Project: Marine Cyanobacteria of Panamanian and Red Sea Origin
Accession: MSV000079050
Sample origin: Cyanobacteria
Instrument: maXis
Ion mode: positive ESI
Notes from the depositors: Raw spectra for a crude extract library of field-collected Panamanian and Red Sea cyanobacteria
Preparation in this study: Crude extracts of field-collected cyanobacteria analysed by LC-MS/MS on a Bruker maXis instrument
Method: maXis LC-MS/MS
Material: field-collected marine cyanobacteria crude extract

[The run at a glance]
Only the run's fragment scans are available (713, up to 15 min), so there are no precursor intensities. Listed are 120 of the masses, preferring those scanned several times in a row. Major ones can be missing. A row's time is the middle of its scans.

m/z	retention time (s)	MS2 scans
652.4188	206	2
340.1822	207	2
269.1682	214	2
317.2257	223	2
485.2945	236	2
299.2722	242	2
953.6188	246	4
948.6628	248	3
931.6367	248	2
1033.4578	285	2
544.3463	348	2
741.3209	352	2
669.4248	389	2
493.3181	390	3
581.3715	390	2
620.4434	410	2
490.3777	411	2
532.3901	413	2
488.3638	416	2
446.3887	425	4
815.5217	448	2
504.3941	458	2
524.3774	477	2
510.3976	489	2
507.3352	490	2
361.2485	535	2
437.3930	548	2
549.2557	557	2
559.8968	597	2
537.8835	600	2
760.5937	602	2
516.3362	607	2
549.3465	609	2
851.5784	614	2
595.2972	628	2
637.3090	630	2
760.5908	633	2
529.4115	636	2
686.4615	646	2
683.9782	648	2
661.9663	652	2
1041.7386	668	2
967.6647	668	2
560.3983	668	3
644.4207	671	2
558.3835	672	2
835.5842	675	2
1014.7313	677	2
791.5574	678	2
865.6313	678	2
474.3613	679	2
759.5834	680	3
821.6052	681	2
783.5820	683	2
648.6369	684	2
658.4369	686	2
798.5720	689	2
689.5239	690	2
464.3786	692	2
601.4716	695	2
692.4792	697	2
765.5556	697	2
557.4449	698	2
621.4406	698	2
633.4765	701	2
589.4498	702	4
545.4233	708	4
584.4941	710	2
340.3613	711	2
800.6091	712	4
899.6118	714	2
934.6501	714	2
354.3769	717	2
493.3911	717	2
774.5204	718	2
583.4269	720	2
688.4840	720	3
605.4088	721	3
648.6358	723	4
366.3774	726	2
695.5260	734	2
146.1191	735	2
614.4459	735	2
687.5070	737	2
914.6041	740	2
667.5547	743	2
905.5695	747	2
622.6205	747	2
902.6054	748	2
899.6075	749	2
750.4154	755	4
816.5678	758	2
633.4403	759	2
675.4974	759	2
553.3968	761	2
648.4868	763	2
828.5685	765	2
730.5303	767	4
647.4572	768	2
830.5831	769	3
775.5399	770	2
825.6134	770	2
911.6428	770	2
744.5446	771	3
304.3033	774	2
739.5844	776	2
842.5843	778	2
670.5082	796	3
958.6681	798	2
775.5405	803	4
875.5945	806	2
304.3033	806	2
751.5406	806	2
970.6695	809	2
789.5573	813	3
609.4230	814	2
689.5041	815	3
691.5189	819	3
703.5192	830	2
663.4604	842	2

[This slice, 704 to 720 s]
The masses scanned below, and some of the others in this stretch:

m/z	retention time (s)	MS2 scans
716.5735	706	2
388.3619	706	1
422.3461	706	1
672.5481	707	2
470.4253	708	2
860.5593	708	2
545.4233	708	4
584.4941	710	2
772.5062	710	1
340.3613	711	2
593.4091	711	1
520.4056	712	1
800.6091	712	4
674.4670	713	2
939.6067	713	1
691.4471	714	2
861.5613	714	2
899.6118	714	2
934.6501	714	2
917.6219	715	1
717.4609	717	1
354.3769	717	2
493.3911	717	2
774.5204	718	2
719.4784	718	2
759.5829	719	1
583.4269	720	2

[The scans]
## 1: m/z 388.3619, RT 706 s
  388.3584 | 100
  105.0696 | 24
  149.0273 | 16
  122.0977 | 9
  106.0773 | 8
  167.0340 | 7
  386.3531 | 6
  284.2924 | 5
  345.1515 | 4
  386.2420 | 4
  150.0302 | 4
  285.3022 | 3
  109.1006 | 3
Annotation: Tentatively N-(2-phenylethyl)octadecanamide, CCCCCCCCCCCCCCCCCC(=O)NCCc1ccccc1 or a related isomer (C26H45NO, [M+H]+). The candidate was generated in silico.
Peak formulas, by exact mass: m/z 284.2924 C18H38NO+; m/z 122.0977 C8H12N+; m/z 109.1006 C8H13+; m/z 105.0696 C8H9+

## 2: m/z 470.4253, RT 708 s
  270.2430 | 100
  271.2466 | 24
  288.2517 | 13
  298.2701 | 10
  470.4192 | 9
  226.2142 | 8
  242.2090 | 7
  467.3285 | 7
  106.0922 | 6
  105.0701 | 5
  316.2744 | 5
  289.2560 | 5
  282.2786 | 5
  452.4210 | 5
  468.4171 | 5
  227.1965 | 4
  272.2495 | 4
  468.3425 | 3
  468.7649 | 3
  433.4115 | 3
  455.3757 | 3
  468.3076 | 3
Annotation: Ion C28H56NO4+, likely [M+H]+ of C28H55NO4; structure open.
Peak formulas, by exact mass: m/z 470.4192 C28H56NO4+ precursor; m/z 288.2517 C16H34NO3+; m/z 282.2786 C18H36NO+; m/z 270.2430 C16H32NO2+; m/z 242.2090 C14H28NO2+; m/z 226.2142 C14H28NO+; m/z 105.0701 C8H9+
Possible structures for C28H55NO4 [M+H]+ (probability): 2-[dodecanoyl(2-hydroxyethyl)amino]ethyl dodecanoate, CCCCCCCCCCCC(=O)OCCN(CCO)C(=O)CCCCCCCCCCC (0.43); 2-(2-dodecanoyloxyethylamino)ethyl dodecanoate, CCCCCCCCCCCC(=O)OCCNCCOC(=O)CCCCCCCCCCC (0.08); not listed (0.49)

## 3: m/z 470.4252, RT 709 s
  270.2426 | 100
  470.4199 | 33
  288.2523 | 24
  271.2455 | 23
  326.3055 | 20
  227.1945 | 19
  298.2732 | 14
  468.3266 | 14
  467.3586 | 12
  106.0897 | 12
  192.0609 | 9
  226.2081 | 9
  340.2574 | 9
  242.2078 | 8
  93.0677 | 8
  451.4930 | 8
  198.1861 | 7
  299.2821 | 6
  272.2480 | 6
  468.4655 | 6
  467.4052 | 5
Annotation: Ion C28H56NO4+, likely [M+H]+ of C28H55NO4; structure open. Class: Fatty Acyls. This scan alone may not settle the call.
Peak formulas, by exact mass: m/z 470.4199 C28H56NO4+ precursor; m/z 326.3055 C20H40NO2+; m/z 298.2732 C18H36NO2+; m/z 288.2523 C16H34NO3+; m/z 270.2426 C16H32NO2+; m/z 198.1861 C12H24NO+
Possible structures for C28H55NO4 [M+H]+ (probability): 2-[dodecanoyl(2-hydroxyethyl)amino]ethyl dodecanoate, CCCCCCCCCCCC(=O)OCCN(CCO)C(=O)CCCCCCCCCCC (0.38); 2-(2-dodecanoyloxyethylamino)ethyl dodecanoate, CCCCCCCCCCCC(=O)OCCNCCOC(=O)CCCCCCCCCCC (0.07); not listed (0.55)

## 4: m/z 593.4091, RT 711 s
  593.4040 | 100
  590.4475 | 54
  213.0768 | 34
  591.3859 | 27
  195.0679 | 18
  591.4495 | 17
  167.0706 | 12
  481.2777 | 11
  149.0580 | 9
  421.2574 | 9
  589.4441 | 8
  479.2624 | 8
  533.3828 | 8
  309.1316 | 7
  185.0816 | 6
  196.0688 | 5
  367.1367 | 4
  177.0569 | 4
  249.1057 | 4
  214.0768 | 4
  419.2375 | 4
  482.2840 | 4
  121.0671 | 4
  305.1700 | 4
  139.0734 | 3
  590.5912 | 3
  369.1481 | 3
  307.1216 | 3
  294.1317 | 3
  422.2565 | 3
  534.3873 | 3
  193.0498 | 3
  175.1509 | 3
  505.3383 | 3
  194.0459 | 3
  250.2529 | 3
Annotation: Tentative composition C32H58NaO8+.

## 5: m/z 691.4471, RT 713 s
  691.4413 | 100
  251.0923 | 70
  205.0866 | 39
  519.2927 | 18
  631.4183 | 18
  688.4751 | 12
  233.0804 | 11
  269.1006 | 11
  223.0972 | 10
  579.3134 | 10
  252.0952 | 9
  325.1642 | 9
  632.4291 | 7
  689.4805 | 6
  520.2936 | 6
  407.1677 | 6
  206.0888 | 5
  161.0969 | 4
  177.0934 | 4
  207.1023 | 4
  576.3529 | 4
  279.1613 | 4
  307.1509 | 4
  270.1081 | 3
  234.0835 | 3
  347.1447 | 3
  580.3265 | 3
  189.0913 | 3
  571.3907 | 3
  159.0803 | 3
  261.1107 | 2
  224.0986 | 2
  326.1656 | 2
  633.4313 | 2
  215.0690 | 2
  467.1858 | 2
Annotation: Tentative composition C37H64NaO10+.
Peak formulas, by exact mass: m/z 691.4413 C37H64NaO10+ precursor; m/z 631.4183 C35H60NaO8+ loss of C2H4O2; m/z 579.3134 C29H48NaO10+; m/z 519.2927 C27H44NaO8+; m/z 407.1677 C19H28NaO8+; m/z 279.1613 C16H23O4+; m/z 251.0923 C13H15O5+; m/z 223.0972 C12H15O4+; m/z 207.1023 C12H15O3+; m/z 205.0866 C12H13O3+; m/z 189.0913 C12H13O2+; m/z 161.0969 C11H13O+

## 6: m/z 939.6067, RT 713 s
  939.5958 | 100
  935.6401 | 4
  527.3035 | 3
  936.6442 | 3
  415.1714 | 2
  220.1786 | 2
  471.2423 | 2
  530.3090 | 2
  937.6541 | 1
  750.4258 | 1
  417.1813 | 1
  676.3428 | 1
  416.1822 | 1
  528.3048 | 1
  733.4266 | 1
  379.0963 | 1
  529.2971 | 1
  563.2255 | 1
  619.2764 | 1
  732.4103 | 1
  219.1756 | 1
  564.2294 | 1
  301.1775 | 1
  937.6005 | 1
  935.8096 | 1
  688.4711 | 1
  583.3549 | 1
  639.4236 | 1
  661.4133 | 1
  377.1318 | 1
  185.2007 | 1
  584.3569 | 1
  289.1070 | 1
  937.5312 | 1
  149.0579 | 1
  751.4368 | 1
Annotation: Ion C56H84NaO10+, likely [M+Na]+ of C56H84O10; structure open. This scan alone may not settle the call.
Peak formulas, by exact mass: m/z 939.5958 C56H84NaO10+ precursor; m/z 583.3549 C33H52NaO7+; m/z 471.2423 C27H35O7+; m/z 219.1756 C15H23O+
Possible structures for C56H84O10 [M+Na]+ (probability): CC(C)(C)c1cc(CCC(=O)OCC(CO)(COC(=O)CCc2cc(C(C)(C)C)c(O)c(C(C)(C)C)c2)COC(=O)CCc2cc(C(C)(C)C)c(O)c(C(C)(C)C)c2)cc(C(C)(C)C)c1O (0.31); COCC(COC(=O)CCc1cc(C(C)C)c(O)c(C(C)(C)C)c1)(COC(=O)CCc1cc(C(C)(C)C)c(O)c(C(C)(C)C)c1)COC(=O)CCc1cc(C(C)(C)C)c(O)c(C(C)(C)C)c1 (0.05); not listed (0.64)

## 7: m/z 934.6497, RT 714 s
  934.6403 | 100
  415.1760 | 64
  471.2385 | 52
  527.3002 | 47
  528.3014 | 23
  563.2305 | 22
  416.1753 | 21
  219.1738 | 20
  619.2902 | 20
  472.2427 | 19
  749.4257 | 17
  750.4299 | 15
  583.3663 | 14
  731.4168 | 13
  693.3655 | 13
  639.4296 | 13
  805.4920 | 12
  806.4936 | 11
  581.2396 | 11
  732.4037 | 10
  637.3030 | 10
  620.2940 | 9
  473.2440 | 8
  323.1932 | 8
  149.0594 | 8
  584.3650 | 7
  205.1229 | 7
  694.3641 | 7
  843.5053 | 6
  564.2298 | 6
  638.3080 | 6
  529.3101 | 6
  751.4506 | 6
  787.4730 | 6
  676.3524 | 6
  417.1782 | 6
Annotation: Comes out with scan 6, and together they fit one molecule, C56H84O10, as [M+Na]+ there and [M+NH4]+ here. That would make the ion C56H88NO10+.
Peak formulas, by exact mass: m/z 934.6403 C56H88NO10+ precursor; m/z 805.4920 C48H69O10+; m/z 751.4506 C44H63O10+; m/z 750.4299 C43H60NO10+; m/z 749.4257 C44H61O10+; m/z 694.3641 C39H52NO10+; m/z 693.3655 C40H53O10+; m/z 639.4296 C39H59O7+; m/z 637.3030 C36H45O10+; m/z 584.3650 C34H50NO7+; m/z 583.3663 C35H51O7+; m/z 581.2396 C32H37O10+; m/z 529.3101 C31H45O7+; m/z 527.3002 C31H43O7+; m/z 471.2385 C27H35O7+; m/z 415.1760 C23H27O7+; m/z 219.1738 C15H23O+; m/z 205.1229 C13H17O2+; m/z 149.0594 C9H9O2+

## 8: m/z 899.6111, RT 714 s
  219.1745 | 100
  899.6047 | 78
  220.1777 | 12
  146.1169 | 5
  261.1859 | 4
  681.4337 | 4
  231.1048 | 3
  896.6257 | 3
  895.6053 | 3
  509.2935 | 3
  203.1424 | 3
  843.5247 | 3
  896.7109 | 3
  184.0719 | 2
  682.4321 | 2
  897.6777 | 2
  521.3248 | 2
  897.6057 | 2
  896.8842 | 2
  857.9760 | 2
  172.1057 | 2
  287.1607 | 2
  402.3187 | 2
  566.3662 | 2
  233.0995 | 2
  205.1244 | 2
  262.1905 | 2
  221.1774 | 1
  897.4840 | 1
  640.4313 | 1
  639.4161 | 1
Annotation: Tentative composition C56H83O9+.
Peak formulas, by exact mass: m/z 899.6047 C56H83O9+ precursor; m/z 219.1745 C15H23O+
Possible structures for C56H84O10 [M+H-H2O]+ (probability): CC(C)(C)c1cc(CCC(=O)OCC(CO)(COC(=O)CCc2cc(C(C)(C)C)c(O)c(C(C)(C)C)c2)COC(=O)CCc2cc(C(C)(C)C)c(O)c(C(C)(C)C)c2)cc(C(C)(C)C)c1O (0.32); not listed (0.68)

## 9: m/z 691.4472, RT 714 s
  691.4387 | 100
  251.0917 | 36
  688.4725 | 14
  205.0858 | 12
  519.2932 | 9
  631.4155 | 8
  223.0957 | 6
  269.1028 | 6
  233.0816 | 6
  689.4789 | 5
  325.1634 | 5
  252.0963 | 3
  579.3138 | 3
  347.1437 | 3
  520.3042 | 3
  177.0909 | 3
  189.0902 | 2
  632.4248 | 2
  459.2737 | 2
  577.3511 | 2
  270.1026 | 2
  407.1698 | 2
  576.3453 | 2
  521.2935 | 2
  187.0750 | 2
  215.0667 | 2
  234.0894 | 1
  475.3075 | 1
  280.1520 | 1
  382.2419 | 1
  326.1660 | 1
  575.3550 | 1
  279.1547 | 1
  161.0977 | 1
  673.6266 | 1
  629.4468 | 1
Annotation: Tentative composition C37H64NaO10+.
Peak formulas, by exact mass: m/z 691.4387 C37H64NaO10+ precursor; m/z 631.4155 C35H60NaO8+ loss of C2H4O2; m/z 579.3138 C29H48NaO10+; m/z 519.2932 C27H44NaO8+; m/z 459.2737 C25H40NaO6+; m/z 407.1698 C19H28NaO8+; m/z 233.0816 C13H13O4+; m/z 215.0667 C11H12NaO3+; m/z 177.0909 C11H13O2+

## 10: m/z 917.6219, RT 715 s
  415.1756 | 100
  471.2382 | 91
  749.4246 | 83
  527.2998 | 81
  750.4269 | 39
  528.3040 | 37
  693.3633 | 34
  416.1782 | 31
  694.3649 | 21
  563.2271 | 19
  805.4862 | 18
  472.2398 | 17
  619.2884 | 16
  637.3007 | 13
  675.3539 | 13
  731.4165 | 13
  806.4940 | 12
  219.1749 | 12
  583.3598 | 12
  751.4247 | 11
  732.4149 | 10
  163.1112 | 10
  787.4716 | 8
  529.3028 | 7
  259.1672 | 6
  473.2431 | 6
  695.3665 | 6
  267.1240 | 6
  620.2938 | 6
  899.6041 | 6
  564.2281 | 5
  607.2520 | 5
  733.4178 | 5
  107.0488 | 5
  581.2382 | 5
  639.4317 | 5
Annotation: Elutes with scan 6, and together they fit one molecule, C56H84O10, as [M+Na]+ there and [M+H]+ here. Tentatively CC(C)(C)c1cc(CCC(=O)OCC(CO)(COC(=O)CCc2cc(C(C)(C)C)c(O)c(C(C)(C)C)c2)COC(=O)CCc2cc(C(C)(C)C)c(O)c(C(C)(C)C)c2)cc(C(C)(C)C)c1O (C56H84O10, [M+H]+).
Peak formulas, by exact mass: m/z 899.6041 C56H83O9+ loss of H2O; m/z 805.4862 C48H69O10+; m/z 787.4716 C48H67O9+; m/z 749.4246 C44H61O10+; m/z 731.4165 C44H59O9+; m/z 693.3633 C40H53O10+; m/z 675.3539 C40H51O9+; m/z 639.4317 C39H59O7+; m/z 637.3007 C36H45O10+; m/z 619.2884 C36H43O9+; m/z 607.2520 C34H39O10+; m/z 583.3598 C35H51O7+; m/z 581.2382 C32H37O10+; m/z 563.2271 C32H35O9+; m/z 527.2998 C31H43O7+; m/z 471.2382 C27H35O7+; m/z 415.1756 C23H27O7+; m/z 267.1240 C14H19O5+; m/z 259.1672 C17H23O2+; m/z 219.1749 C15H23O+; m/z 163.1112 C11H15O+; m/z 107.0488 C7H7O+
Possible structures for C56H84O10 [M+H]+ (probability): CC(C)(C)c1cc(CCC(=O)OCC(CO)(COC(=O)CCc2cc(C(C)(C)C)c(O)c(C(C)(C)C)c2)COC(=O)CCc2cc(C(C)(C)C)c(O)c(C(C)(C)C)c2)cc(C(C)(C)C)c1O (0.66); not listed (0.34)

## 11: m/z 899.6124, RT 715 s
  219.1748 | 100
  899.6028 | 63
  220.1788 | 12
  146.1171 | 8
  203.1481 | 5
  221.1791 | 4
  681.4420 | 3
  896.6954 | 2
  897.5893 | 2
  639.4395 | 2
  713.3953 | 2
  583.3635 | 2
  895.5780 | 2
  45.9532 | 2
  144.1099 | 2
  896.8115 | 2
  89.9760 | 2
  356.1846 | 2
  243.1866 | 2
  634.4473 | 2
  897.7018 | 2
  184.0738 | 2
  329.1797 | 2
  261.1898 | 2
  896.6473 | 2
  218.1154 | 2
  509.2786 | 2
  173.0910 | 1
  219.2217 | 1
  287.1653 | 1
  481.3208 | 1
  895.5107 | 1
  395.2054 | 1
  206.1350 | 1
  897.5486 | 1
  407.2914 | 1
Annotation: Appears at about the same time as scan 10, and together they fit one molecule, C56H84O10, as [M+H]+ there and [M+H-H2O]+ here. So this ion is probably C56H83O9+.
Peak formulas, by exact mass: m/z 899.6028 C56H83O9+ precursor; m/z 219.1748 C15H23O+

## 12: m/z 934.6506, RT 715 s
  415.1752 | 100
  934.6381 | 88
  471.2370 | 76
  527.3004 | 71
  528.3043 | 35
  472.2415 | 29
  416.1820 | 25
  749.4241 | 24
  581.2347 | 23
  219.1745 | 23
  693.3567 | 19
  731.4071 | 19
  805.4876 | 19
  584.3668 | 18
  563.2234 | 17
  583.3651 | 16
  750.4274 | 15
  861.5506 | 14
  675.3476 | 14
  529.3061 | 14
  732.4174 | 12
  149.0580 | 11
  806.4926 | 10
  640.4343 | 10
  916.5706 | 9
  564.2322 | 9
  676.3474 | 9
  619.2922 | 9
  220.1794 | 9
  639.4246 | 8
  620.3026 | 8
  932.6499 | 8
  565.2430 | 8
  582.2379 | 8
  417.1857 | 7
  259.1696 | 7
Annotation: Comes out with scan 10, and the two masses fit one molecule, C56H84O10, as [M+H]+ there and [M+NH4]+ here. That would make the ion C56H88NO10+.
Peak formulas, by exact mass: m/z 934.6381 C56H88NO10+ precursor; m/z 861.5506 C52H77O10+ loss of C4H11N; m/z 806.4926 C47H68NO10+; m/z 805.4876 C48H69O10+; m/z 750.4274 C43H60NO10+; m/z 749.4241 C44H61O10+; m/z 693.3567 C40H53O10+; m/z 640.4343 C42H58NO4+; m/z 639.4246 C39H59O7+; m/z 584.3668 C38H50NO4+; m/z 583.3651 C35H51O7+; m/z 581.2347 C32H37O10+; m/z 565.2430 C32H37O9+; m/z 527.3004 C31H43O7+; m/z 415.1752 C23H27O7+; m/z 259.1696 C17H23O2+; m/z 219.1745 C15H23O+; m/z 149.0580 C9H9O2+

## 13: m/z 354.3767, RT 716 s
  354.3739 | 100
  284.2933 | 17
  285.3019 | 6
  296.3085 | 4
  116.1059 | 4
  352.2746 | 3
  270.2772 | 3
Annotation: Tentative composition C23H48NO+.
Peak formulas, by exact mass: m/z 354.3739 C23H48NO+ precursor; m/z 284.2933 C18H38NO+ loss of C5H10; m/z 270.2772 C17H36NO+ loss of C6H12; m/z 116.1059 C6H14NO+
Possible structures for C23H47NO [M+H]+ (probability): amylamine-C18:0, CCCCCCCCCCCCCCCCCC(=O)NCCCCC (0.12); N-(3-methylbutyl)octadecanamide, CCCCCCCCCCCCCCCCCC(=O)NCCC(C)C (0.03); not listed (0.85)

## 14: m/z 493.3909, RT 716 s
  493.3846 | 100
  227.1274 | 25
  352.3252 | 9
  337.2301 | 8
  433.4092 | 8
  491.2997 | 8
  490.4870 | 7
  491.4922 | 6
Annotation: Tentative composition C28H54NaO5+. This scan alone may not settle the call.

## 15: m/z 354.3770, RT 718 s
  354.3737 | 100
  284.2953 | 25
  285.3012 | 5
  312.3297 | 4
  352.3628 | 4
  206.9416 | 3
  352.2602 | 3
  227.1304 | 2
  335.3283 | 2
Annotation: Tentatively amylamine-C18:0, CCCCCCCCCCCCCCCCCC(=O)NCCCCC or a related isomer (C23H47NO, [M+H]+). This scan alone may not settle the call.
Peak formulas, by exact mass: m/z 354.3737 C23H48NO+ precursor; m/z 312.3297 C20H42NO+ loss of C3H6; m/z 284.2953 C18H38NO+ loss of C5H10
Possible structures for C23H47NO [M+H]+ (probability): amylamine-C18:0, CCCCCCCCCCCCCCCCCC(=O)NCCCCC (0.22); N-(3-methylbutyl)octadecanamide, CCCCCCCCCCCCCCCCCC(=O)NCCC(C)C (0.16); N-undecyldodecanamide, CCCCCCCCCCCNC(=O)CCCCCCCCCCC (0.04); not listed (0.58)

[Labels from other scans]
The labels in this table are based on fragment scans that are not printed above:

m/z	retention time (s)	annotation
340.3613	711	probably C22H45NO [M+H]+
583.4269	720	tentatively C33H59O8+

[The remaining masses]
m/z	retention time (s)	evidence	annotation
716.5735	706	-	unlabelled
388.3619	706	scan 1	tentatively N-(2-phenylethyl)octadecanamide or an isomer, C26H45NO [M+H]+
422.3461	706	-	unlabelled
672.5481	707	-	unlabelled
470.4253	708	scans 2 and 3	probably C28H55NO4 [M+H]+
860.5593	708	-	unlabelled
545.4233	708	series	likely an ethoxylated polymer, one of a series with steps of C2H4O
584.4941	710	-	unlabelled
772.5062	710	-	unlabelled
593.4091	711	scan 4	tentatively C32H58NaO8+
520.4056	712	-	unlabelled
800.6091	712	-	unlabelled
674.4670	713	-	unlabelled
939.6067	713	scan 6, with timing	probably [M+Na]+ of the molecule that gives 917.6219 (C56H84O10), usually a lab contaminant
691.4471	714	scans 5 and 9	tentatively C37H64NaO10+
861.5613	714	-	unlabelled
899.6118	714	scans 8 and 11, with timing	probably [M+H-H2O]+ of the molecule that gives 917.6219 (C56H84O10), usually a lab contaminant
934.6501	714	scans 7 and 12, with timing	probably [M+NH4]+ of the molecule that gives 917.6219 (C56H84O10), usually a lab contaminant
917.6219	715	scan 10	tentatively CC(C)(C)c1cc(CCC(=O)OCC(CO)(COC(=O)CCc2cc(C(C)(C)C)c(O)c(C(C)(C)C)c2)COC(=O)CCc2cc(C(C)(C)C)c(O)c(C(C)(C)C)c2)cc(C(C)(C)C)c1O, C56H84O10 [M+H]+, usually a lab contaminant
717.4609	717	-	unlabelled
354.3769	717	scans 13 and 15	tentatively amylamine-C18:0 or an isomer, C23H47NO [M+H]+
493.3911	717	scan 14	tentatively C28H54NaO5+
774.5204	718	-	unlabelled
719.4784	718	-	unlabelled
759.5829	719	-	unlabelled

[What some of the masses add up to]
- At 715 s, 4 masses probably come from one molecule, tentatively CC(C)(C)c1cc(CCC(=O)OCC(CO)(COC(=O)CCc2cc(C(C)(C)C)c(O)c(C(C)(C)C)c2)COC(=O)CCc2cc(C(C)(C)C)c(O)c(C(C)(C)C)c2)cc(C(C)(C)C)c1O (C56H84O10), usually a lab contaminant: 917.6219 [M+H]+, 939.6067 [M+Na]+, 934.6501 [M+NH4]+ and 899.6118 [M+H-H2O]+.